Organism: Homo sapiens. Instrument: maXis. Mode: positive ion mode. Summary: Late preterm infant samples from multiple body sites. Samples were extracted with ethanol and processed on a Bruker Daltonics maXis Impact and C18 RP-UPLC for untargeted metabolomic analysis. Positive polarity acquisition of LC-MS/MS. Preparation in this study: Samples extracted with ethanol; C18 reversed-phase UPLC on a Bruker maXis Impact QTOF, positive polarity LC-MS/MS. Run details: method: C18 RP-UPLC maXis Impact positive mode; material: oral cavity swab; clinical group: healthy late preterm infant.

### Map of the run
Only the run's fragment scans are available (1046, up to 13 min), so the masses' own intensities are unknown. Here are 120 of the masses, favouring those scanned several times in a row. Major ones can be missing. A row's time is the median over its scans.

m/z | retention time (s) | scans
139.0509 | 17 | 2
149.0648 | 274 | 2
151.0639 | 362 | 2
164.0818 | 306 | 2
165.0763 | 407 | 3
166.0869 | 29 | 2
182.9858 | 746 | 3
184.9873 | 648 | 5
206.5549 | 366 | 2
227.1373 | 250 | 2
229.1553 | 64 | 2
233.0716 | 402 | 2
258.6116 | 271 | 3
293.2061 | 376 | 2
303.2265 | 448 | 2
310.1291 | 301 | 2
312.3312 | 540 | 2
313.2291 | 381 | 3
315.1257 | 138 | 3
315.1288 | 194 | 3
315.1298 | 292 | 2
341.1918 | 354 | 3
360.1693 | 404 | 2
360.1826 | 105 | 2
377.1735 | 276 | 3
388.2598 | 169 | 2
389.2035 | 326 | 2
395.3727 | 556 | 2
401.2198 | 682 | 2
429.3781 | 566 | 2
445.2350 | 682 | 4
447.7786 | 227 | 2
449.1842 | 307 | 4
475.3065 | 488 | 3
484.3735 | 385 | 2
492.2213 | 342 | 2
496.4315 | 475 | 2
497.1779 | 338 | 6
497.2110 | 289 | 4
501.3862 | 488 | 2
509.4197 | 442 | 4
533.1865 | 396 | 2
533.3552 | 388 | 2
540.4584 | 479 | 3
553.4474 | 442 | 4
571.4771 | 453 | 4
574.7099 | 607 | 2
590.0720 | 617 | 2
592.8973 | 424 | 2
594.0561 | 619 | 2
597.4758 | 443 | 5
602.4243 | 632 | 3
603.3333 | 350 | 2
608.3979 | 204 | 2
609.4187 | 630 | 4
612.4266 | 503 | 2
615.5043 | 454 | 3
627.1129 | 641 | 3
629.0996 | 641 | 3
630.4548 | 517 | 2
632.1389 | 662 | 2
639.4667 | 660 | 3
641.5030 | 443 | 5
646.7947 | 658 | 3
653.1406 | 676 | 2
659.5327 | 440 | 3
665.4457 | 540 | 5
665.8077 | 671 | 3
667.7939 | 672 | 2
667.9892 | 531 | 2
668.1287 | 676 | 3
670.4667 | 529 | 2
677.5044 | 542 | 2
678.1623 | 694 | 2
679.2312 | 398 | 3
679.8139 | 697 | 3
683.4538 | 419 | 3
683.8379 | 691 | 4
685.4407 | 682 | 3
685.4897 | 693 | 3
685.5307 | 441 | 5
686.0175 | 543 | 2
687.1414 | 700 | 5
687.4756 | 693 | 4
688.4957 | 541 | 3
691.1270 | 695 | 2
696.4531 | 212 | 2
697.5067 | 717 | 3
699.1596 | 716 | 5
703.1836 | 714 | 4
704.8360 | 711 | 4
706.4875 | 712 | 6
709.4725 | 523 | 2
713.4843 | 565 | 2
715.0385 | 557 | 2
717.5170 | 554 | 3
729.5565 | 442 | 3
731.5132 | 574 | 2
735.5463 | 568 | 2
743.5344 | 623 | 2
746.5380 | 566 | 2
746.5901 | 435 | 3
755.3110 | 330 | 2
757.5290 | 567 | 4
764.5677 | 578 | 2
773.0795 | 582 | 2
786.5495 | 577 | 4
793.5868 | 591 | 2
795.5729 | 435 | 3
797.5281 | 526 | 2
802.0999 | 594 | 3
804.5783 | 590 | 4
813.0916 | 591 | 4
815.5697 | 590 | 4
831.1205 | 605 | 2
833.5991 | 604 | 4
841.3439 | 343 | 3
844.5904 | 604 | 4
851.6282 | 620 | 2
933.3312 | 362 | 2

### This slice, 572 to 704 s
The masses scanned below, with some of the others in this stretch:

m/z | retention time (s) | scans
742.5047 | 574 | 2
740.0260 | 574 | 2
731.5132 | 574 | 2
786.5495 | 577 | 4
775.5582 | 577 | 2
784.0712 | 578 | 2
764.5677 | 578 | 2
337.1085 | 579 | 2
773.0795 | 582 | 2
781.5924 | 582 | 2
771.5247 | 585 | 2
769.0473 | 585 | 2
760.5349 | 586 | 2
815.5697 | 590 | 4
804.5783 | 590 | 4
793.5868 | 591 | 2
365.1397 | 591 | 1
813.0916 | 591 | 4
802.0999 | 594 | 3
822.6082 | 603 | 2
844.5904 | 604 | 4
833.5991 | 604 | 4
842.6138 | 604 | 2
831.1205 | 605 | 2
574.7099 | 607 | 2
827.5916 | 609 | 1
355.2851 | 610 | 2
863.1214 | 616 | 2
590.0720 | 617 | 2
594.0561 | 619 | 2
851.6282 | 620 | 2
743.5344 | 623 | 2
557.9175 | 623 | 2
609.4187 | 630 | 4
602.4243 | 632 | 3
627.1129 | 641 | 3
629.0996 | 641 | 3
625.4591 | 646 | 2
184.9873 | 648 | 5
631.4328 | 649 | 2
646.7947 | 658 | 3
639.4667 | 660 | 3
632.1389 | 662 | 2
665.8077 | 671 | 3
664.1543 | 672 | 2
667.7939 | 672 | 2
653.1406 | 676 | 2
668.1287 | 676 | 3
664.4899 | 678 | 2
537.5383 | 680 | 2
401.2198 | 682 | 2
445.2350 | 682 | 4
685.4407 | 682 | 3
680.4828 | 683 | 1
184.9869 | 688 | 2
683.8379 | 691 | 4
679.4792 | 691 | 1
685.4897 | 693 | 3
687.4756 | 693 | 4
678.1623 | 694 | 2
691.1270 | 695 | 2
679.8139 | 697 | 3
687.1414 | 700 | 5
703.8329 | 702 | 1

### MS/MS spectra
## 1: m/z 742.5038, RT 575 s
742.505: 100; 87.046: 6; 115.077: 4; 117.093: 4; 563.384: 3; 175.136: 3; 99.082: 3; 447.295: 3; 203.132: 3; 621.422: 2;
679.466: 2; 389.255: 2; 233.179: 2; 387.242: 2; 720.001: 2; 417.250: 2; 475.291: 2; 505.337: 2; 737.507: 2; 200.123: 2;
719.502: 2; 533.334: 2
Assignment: Small ions: 99.082 C6H11O+, 87.046 C4H7O2+.

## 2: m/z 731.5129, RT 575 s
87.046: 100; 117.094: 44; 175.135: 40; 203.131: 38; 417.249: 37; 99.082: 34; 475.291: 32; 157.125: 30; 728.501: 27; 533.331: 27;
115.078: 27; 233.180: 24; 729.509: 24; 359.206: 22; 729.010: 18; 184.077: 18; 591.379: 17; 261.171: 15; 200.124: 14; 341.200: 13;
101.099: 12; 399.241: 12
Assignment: Small ions: 99.082 C6H11O+, 87.046 C4H7O2+.

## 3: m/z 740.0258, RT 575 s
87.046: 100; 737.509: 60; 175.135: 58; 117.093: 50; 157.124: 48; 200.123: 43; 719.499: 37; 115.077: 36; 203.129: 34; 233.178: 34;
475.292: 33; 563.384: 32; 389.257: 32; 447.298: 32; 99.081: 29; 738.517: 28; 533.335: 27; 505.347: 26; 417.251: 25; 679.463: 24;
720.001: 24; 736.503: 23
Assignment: Small ions: 117.093 C6H13O2+, 115.077 C6H11O2+, 87.046 C4H7O2+.

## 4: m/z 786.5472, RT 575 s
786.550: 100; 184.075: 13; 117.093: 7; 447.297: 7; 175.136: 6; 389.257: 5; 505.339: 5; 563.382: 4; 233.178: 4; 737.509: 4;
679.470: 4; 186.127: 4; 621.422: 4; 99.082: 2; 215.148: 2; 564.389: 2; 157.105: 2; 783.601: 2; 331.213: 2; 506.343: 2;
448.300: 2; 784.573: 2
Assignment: Tentative composition C44H78NNaO7P+. This ion alone may not settle the call.
Assigned peaks:
  99.082: C6H11O+
  505.339: C28H51NaO4P+
  786.550: C44H78NNaO7P+ precursor

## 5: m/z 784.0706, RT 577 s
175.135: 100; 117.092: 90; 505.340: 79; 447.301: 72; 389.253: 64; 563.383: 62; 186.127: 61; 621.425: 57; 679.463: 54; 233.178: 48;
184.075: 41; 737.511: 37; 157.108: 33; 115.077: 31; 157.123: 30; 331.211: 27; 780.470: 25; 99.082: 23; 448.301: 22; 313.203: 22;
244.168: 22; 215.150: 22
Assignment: Small ions: 99.082 C6H11O+.

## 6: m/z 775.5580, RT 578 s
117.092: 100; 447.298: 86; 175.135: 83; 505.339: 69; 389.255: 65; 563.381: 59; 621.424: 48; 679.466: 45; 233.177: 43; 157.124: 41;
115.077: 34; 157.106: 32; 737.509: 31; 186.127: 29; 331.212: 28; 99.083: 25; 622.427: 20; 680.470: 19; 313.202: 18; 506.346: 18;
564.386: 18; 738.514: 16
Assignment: Small ions: 115.077 C6H11O2+.

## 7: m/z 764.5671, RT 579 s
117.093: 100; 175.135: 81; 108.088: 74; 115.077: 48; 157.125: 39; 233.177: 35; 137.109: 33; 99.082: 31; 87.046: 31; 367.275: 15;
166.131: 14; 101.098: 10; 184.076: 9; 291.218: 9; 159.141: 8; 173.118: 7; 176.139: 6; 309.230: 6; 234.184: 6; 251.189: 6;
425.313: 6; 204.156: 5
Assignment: Tentatively the lipid PC O-36:6 (C44H78NO7P, [M+H]+). This scan alone may not settle the call.
Assigned peaks:
  87.046: C4H7O2+
  99.082: C6H11O+
  101.098: C6H13O+
  115.077: C6H11O2+
  117.093: C6H13O2+
  173.118: C9H17O3+
  233.177: C12H25O4+
  234.184: C15H24NO+

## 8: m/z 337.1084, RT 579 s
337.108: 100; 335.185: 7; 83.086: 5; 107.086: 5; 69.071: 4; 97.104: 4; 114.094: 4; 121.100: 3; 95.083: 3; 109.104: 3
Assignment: Tentative composition C20H17O5+.

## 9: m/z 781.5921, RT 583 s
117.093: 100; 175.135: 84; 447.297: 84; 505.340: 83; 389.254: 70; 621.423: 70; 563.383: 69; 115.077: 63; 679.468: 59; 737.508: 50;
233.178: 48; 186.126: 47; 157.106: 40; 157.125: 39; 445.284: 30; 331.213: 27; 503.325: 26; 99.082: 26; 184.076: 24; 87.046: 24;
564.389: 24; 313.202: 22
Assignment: Elutes with scan 7, and together they fit one molecule, C44H78NO7P, as [M+H]+ there and [M+NH4]+ here. Without that clue: Small ions: 117.093 C6H13O2+, 87.046 C4H7O2+.

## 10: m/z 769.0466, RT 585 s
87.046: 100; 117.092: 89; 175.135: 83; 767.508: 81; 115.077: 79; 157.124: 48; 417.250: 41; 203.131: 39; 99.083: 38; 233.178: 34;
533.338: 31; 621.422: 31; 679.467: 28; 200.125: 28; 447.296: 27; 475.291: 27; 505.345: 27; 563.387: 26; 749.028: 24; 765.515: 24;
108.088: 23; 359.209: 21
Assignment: Small ions: 115.077 C6H11O2+, 99.083 C6H11O+, 87.046 C4H7O2+.

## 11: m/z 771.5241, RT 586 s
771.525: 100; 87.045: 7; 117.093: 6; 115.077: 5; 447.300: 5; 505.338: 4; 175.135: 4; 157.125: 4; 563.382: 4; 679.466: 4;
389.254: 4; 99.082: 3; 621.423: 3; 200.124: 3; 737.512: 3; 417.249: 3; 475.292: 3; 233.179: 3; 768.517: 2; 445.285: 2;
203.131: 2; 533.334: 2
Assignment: Small ions: 115.077 C6H11O2+, 87.045 C4H7O2+.

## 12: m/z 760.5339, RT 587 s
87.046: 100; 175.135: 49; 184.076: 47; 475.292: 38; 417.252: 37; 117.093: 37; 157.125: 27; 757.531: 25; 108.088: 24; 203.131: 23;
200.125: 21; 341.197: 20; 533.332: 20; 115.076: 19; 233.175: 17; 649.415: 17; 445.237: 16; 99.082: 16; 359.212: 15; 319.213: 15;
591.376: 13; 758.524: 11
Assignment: Small ions: 99.082 C6H11O+, 87.046 C4H7O2+.

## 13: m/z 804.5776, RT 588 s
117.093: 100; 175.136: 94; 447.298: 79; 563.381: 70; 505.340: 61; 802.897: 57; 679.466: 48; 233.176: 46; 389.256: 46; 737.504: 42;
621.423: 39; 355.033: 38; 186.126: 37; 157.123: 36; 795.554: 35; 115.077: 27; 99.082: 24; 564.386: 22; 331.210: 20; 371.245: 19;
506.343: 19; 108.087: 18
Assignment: No confident match or formula.

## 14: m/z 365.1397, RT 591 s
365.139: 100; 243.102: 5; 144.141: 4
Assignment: Tentative composition C20H22NaO5+. This scan alone may not settle the call.

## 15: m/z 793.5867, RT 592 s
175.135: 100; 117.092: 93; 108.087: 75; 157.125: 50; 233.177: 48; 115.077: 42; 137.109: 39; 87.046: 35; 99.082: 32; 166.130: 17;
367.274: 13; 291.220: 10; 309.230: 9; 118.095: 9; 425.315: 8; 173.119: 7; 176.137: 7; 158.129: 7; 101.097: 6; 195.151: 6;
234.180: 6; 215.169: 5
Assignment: Small ions: 137.109 C8H13N2+, 87.046 C4H7O2+.

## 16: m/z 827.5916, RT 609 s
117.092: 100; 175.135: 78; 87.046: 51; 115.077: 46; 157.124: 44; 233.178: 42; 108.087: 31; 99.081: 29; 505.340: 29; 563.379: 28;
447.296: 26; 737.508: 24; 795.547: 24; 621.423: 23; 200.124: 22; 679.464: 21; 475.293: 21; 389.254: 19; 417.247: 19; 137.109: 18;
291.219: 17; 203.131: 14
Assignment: Small ions: 157.124 C9H17O2+, 137.109 C8H13N2+.

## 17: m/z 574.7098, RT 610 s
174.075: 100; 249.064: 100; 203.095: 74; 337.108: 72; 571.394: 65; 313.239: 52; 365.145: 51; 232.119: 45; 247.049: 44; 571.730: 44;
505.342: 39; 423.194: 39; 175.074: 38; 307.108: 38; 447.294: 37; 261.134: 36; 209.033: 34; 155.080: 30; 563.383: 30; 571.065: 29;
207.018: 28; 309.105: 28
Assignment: Not annotated.

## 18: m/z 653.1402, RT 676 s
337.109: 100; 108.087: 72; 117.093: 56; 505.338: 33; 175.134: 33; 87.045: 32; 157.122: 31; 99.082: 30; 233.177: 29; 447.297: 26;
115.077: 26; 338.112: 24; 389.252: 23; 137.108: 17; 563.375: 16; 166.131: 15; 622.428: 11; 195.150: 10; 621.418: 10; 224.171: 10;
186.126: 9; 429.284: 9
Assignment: Small ions: 137.108 C8H13N2+, 87.045 C4H7O2+.

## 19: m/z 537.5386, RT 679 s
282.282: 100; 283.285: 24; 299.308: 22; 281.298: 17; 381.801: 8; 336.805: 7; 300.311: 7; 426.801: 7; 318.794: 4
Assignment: Tentatively N-[2-(hexadecanoylamino)ethyl]hexadecanamide, CCCCCCCCCCCCCCCC(=O)NCCNC(=O)CCCCCCCCCCCCCCC or a related isomer (C34H68N2O2, [M+H]+).
Assigned peaks:
  281.298: C18H37N2+
  282.282: C18H36NO+
  299.308: C18H39N2O+

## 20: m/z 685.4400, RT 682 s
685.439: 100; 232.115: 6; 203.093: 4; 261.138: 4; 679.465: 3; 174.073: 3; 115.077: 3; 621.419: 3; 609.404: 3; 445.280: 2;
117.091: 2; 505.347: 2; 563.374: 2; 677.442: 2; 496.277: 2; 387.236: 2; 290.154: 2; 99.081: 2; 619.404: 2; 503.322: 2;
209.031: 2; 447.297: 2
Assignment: Tentative composition C42H63NaO4P+. This ion alone may not settle the call.

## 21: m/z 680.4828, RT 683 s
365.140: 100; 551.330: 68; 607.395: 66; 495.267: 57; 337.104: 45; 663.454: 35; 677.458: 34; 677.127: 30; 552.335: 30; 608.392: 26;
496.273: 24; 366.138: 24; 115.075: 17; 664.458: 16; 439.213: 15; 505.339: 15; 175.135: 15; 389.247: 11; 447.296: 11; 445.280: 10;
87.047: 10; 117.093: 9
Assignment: Tentative composition C42H67NO4P+. This scan alone may not settle the call.
Assigned peaks:
  495.267: C30H40O4P+ (loss of C12H27N)
  551.330: C34H48O4P+ (loss of C8H19N)
  607.395: C38H56O4P+ (loss of C4H11N)
  608.392: C37H55NO4P+ (loss of C5H12)
  663.454: C42H64O4P+ (loss of NH3)

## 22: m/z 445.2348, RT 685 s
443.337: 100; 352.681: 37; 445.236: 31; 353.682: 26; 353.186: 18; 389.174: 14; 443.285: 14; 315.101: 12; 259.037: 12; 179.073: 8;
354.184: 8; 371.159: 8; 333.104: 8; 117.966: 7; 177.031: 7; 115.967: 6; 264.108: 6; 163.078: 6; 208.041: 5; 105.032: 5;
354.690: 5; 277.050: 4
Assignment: Tentative composition C20H39NaO7P+. This scan alone may not settle the call. Much of the strong signal is not assigned to this ion.

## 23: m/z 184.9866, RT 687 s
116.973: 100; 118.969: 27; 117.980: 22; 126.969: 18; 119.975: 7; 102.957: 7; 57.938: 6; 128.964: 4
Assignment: Reads as inorganic or metal-containing ion.

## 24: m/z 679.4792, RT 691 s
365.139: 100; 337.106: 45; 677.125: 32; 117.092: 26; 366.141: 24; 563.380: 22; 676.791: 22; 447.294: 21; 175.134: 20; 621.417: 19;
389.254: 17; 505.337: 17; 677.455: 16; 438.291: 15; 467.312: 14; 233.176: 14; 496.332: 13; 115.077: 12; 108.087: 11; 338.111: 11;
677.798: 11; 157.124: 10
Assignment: No annotation.

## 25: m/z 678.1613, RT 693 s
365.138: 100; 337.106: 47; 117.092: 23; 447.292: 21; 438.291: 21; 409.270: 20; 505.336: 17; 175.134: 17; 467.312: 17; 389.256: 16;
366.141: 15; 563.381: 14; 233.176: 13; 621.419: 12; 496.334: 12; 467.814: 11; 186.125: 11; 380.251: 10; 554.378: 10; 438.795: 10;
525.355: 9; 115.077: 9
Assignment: Small ions: 115.077 C6H11O2+.

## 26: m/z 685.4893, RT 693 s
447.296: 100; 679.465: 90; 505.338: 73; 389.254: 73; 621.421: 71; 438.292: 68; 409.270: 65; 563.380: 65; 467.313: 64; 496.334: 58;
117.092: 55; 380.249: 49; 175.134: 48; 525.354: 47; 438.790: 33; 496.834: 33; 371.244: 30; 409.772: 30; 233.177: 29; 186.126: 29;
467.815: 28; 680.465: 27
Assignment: Unassigned.

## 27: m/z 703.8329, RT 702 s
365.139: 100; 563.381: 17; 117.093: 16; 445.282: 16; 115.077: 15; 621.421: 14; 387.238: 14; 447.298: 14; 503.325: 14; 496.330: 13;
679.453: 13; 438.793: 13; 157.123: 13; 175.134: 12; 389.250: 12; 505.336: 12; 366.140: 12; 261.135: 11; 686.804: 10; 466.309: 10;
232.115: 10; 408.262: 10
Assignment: Neutral losses: NH3 to 686.804. Small ions: 117.093 C6H13O2+.

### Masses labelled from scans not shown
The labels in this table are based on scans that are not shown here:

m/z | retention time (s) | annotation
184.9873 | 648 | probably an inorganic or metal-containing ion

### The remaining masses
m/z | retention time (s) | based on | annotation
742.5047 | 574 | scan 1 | unlabelled
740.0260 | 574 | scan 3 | unlabelled
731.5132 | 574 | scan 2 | unlabelled
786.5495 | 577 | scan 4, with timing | probably [M+Na]+ of the molecule that gives 764.5677 (tentatively PC O-36:6)
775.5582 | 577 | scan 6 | unlabelled
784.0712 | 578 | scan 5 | unlabelled
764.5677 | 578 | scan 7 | tentatively PC O-36:6, C44H78NO7P [M+H]+
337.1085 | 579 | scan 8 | tentatively C20H17O5+
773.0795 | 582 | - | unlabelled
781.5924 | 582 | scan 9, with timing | probably [M+NH4]+ of the molecule that gives 764.5677 (tentatively PC O-36:6)
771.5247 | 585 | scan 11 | unlabelled
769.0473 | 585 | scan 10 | unlabelled
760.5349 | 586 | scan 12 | unlabelled
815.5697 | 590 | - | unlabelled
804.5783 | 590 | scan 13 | unlabelled
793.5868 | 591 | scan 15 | unlabelled
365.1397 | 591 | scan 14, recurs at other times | tentatively C20H22NaO5+ (perhaps background, or a peak's tail)
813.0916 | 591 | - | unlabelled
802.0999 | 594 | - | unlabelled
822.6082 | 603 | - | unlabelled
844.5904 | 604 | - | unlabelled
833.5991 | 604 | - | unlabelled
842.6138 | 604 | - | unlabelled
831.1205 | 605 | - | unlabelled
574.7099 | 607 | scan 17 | unlabelled
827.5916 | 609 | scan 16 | unlabelled
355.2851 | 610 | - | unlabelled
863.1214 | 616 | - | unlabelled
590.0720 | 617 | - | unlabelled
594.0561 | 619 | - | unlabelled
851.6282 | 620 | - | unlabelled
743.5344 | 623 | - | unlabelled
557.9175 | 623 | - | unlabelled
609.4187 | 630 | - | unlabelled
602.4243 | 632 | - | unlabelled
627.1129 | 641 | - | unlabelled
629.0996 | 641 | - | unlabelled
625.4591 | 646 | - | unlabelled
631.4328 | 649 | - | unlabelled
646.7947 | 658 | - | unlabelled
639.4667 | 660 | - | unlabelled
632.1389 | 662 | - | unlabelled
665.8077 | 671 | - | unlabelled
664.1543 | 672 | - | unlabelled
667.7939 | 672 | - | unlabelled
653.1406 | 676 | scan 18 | unlabelled
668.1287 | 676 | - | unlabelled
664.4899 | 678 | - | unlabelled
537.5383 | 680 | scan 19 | tentatively N-[2-(hexadecanoylamino)ethyl]hexadecanamide or an isomer, C34H68N2O2 [M+H]+, usually a lab contaminant
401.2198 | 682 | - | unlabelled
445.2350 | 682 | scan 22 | tentatively C20H39NaO7P+ (the spectrum may be mixed)
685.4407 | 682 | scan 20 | tentatively C42H63NaO4P+
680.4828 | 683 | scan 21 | tentatively C42H67NO4P+
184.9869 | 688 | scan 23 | probably an inorganic or metal-containing ion
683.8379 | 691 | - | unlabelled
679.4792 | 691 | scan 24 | unlabelled
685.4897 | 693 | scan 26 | unlabelled
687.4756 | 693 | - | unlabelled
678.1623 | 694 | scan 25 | unlabelled
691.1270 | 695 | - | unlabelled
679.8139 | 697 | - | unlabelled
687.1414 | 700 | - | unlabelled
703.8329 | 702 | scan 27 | unlabelled

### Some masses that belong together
- At 578 s, 3 masses probably come from one molecule, tentatively PC O-36:6 (C44H78NO7P): 764.5677 [M+H]+, 786.5495 [M+Na]+ and 781.5924 [M+NH4]+.